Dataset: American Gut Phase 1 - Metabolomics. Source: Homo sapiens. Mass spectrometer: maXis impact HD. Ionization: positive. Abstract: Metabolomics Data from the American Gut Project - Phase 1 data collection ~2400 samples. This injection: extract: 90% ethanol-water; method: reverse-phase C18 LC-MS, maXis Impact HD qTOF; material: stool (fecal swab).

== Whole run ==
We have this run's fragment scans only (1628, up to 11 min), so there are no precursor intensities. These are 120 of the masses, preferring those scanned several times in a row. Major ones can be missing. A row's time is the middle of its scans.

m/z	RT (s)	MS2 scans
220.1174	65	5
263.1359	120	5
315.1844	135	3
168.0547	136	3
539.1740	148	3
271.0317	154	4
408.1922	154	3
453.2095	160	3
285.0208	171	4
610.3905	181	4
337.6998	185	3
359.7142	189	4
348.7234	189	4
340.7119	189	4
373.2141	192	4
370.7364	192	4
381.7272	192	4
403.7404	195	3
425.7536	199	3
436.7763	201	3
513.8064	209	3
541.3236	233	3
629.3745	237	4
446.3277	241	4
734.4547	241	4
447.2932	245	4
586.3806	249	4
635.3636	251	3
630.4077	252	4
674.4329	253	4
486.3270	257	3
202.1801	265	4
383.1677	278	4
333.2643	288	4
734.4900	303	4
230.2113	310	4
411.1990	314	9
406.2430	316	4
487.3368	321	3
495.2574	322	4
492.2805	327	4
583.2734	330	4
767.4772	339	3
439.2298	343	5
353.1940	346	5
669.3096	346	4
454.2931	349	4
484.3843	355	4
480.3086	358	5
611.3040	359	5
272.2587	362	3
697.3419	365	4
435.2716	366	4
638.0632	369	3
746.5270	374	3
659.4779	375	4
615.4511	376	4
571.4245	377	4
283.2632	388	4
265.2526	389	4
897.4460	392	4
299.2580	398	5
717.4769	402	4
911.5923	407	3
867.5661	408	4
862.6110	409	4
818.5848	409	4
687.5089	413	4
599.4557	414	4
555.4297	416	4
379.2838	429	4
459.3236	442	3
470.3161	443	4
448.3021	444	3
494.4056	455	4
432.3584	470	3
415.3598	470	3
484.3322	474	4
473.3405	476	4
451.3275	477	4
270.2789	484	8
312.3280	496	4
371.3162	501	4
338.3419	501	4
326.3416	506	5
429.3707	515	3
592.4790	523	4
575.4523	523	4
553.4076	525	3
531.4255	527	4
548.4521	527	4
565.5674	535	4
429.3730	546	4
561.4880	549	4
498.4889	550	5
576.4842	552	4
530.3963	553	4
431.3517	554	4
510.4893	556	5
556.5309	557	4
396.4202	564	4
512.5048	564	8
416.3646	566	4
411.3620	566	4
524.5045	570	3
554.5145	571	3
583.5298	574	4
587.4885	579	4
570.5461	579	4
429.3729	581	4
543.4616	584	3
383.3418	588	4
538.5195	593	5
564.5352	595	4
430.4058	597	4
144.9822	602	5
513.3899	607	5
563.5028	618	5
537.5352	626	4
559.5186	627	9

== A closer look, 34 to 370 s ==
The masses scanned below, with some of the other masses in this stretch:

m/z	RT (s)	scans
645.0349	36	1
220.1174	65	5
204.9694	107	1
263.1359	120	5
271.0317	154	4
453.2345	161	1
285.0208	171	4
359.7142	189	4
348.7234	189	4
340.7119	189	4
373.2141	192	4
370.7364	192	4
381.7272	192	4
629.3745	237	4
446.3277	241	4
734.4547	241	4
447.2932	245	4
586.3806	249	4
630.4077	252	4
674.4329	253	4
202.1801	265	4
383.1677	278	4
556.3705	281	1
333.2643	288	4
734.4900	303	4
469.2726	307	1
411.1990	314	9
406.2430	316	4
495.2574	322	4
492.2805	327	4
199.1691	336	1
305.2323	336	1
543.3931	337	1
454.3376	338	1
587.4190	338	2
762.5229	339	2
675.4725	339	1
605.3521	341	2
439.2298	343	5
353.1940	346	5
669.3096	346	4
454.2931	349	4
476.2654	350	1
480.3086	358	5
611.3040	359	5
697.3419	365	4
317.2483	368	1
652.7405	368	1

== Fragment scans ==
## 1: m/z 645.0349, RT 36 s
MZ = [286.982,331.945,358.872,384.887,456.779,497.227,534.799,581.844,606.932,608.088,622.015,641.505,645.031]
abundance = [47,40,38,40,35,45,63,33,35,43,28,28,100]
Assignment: Reads as inorganic or metal-containing ion. Confidence 0.65.

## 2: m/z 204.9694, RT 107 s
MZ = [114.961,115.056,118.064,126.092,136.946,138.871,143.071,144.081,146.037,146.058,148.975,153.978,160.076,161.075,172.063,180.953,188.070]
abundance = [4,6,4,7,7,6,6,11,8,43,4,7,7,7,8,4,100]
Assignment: No formula scored well. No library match.

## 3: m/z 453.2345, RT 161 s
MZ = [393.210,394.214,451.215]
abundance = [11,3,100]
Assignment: Tentative composition C19H34N4NaO7+. Another ion of the same compound would help confirm this.

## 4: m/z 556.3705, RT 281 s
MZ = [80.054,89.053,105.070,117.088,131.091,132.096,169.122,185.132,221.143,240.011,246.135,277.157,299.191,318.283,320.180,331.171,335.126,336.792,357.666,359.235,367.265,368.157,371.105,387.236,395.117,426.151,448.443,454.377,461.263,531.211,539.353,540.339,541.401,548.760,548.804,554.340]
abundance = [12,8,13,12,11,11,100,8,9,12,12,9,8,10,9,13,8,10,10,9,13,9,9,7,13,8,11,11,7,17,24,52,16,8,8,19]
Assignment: Small ions: 169.122 C10H17O2+, 105.070 C8H9+. No formula scored well. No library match.

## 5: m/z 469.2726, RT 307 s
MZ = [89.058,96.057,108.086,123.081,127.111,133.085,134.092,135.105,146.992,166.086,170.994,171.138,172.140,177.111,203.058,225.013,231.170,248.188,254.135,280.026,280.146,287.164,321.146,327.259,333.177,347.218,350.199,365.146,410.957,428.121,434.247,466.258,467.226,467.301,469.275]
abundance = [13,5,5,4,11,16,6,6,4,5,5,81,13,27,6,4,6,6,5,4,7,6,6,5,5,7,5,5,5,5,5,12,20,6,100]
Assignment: Small ions: 171.138 C10H19O2+, 123.081 C8H11O+. No formula scored well. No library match.

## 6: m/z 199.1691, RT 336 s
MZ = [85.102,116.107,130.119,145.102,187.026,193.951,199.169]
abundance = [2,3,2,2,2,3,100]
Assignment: Tentative composition C12H23O2+.

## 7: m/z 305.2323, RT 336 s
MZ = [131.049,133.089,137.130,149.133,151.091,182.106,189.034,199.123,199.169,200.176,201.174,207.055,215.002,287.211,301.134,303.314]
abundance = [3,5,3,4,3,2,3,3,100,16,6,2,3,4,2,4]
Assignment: [M+H]+ of C16H32O5; best candidate, uncertain: 2-[2-(2-hydroxyethoxy)ethoxy]ethyl decanoate, CCCCCCCCCC(=O)OCCOCCOCCO. Confidence 0.67. Class: Fatty Acyls.
Assigned peaks: 199.169: C12H23O2+; 149.133: C11H17+
Chance of each structure for C16H32O5 [M+H]+: 2-[2-(2-hydroxyethoxy)ethoxy]ethyl decanoate, CCCCCCCCCC(=O)OCCOCCOCCO (67%); something else (33%)

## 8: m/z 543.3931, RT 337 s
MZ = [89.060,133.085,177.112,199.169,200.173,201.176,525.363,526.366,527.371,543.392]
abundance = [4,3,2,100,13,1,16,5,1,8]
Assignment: Tentatively 2-Nonylquinolin-4(1h)-One, CCCCCCCCCc1cc(=O)c2ccccc2[nH]1 or a related isomer (C18H25NO, [2M+H]+). Another ion of the same compound would help confirm this. Confidence 0.53.
Assigned peaks: 543.392: C36H51N2O2+ precursor; 199.169: C12H23O2+

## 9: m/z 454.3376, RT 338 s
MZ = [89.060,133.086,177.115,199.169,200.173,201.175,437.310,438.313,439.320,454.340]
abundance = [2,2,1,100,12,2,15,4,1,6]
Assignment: Likely CCCCCCCCCC(=O)OCCOCCOCCOCCOCCOCCO (C22H44O8, [M+NH4]+). Confidence 0.77. Class: Fatty Acyls.
Assigned peaks: 454.340: C22H48NO8+ precursor; 437.310: C22H45O8+; 199.169: C12H23O2+
Chance of each structure for C22H44O8 [M+NH4]+: CCCCCCCCCC(=O)OCCOCCOCCOCCOCCOCCO (77%); something else (23%)

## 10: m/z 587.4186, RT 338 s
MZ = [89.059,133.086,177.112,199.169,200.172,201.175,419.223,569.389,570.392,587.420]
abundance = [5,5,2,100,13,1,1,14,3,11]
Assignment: Small ions: 89.059 C4H9O2+. Ranked ion formulas (unconfirmed): C38H55N2O3+ 0.11. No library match.

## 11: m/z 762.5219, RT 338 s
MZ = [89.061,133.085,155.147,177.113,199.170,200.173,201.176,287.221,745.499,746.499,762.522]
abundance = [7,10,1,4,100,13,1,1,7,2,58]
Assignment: Likely CCCCCCCCCC(=O)OCCOCCOCCOCCOCCOCCOCCOCCOCCOCCOCCOCCOCCO (C36H72O15, [M+NH4]+). Confidence 0.73. Class: Fatty Acyls.
Assigned peaks: 762.522: C36H76NO15+ precursor; 199.170: C12H23O2+; 133.085: C6H13O3+
Chance of each structure for C36H72O15 [M+NH4]+: CCCCCCCCCC(=O)OCCOCCOCCOCCOCCOCCOCCOCCOCCOCCOCCOCCOCCO (73%); something else (27%)

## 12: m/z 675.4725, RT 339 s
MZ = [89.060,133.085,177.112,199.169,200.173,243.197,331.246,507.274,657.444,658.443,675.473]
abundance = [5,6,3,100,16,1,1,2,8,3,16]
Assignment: [M+NH4]+ of C32H64O13; best candidate, uncertain: CCCCCCCCCC(=O)OCCOCCOCCOCCOCCOCCOCCOCCOCCOCCOCCO. What was isolated is the M+1 isotope of that ion. Confidence 0.61.

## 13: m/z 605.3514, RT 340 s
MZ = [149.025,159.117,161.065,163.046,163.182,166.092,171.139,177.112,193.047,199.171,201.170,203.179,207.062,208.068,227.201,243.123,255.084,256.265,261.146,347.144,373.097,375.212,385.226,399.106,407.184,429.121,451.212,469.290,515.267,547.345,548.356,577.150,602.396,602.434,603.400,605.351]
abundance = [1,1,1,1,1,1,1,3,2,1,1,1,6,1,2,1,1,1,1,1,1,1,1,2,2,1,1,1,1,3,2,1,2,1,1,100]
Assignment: The ion is C28H54NaO12+. A better scan would help confirm this.

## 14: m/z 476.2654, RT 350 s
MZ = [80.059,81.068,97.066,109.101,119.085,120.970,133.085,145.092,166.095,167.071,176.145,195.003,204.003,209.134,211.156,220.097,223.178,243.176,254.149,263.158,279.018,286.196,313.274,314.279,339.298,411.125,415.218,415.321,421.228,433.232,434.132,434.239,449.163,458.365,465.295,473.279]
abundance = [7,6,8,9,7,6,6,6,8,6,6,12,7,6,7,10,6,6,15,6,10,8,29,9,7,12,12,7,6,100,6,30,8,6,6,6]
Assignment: Small ions: 167.071 C9H11O3+, 119.085 C9H11+, 109.101 C8H13+. No formula scored well. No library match.

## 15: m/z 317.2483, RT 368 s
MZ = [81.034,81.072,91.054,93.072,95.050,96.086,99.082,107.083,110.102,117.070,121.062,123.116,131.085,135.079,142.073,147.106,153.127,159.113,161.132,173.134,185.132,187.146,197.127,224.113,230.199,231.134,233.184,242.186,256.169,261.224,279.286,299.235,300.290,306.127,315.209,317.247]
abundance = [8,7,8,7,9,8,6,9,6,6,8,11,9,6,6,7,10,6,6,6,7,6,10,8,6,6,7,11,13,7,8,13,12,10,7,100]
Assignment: Tentative composition C21H33O2+.

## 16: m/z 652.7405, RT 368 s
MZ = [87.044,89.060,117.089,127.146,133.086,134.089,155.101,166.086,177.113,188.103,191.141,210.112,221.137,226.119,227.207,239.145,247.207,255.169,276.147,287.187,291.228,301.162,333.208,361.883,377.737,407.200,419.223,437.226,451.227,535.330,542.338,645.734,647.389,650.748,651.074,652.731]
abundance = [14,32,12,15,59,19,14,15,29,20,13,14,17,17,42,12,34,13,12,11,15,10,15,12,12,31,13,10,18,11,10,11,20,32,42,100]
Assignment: Small ions: 133.086 C6H13O3+, 89.060 C4H9O2+, 87.044 C4H7O2+. Commonly read as 133.086 (polyethylene glycol unit), 89.060 (polyethylene glycol unit), though other structures fit. No formula scored well. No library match.

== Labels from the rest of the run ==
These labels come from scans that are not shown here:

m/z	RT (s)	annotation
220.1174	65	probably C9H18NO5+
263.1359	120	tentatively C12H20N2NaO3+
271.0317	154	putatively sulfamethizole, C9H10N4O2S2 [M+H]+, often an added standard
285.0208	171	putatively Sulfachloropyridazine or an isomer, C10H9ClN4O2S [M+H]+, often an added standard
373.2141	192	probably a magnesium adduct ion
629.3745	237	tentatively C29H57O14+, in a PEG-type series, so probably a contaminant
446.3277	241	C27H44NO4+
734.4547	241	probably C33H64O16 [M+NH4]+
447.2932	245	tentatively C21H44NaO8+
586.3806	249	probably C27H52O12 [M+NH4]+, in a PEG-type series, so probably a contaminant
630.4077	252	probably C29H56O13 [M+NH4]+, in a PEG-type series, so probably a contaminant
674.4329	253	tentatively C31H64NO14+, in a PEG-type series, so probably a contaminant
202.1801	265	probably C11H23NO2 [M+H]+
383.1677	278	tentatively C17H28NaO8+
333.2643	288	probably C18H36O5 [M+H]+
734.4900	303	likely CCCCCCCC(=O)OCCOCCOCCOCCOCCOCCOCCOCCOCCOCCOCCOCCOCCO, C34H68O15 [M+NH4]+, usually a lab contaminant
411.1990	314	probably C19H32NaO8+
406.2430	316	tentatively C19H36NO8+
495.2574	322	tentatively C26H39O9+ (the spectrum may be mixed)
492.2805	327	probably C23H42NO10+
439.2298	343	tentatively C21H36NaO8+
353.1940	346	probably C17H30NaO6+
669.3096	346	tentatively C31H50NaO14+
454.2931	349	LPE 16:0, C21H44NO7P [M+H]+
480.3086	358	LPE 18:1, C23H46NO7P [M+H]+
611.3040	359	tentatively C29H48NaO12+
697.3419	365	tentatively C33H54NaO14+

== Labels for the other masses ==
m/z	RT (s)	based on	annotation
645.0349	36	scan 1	probably an inorganic or metal-containing ion
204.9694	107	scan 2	unassigned
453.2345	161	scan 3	tentatively C19H34N4NaO7+
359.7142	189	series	likely a PEG-type polymer or detergent, in a series with steps of C2H4O
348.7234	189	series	likely a PEG-type polymer or detergent, in a series with steps of C2H4O
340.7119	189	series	likely a PEG-type polymer or detergent, in a series with steps of C2H4O
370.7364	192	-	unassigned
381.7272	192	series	likely a PEG-type polymer or detergent, in a series with steps of C2H4O
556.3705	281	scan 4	unassigned
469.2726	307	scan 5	unassigned
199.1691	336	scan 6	tentatively C12H23O2+
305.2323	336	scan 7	tentatively 2-[2-(2-hydroxyethoxy)ethoxy]ethyl decanoate, C16H32O5 [M+H]+, usually a lab contaminant
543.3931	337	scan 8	tentatively 2-Nonylquinolin-4(1h)-One or an isomer, C18H25NO [2M+H]+
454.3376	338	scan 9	likely CCCCCCCCCC(=O)OCCOCCOCCOCCOCCOCCO, C22H44O8 [M+NH4]+, usually a lab contaminant
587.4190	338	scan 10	unassigned
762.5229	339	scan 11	likely CCCCCCCCCC(=O)OCCOCCOCCOCCOCCOCCOCCOCCOCCOCCOCCOCCOCCO, C36H72O15 [M+NH4]+, usually a lab contaminant
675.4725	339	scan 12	perhaps an isotope peak of C32H68NO13+
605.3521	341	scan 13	probably C28H54NaO12+, in a PEG-type series, so probably a contaminant
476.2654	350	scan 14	unassigned
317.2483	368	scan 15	tentatively C21H33O2+
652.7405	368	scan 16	unassigned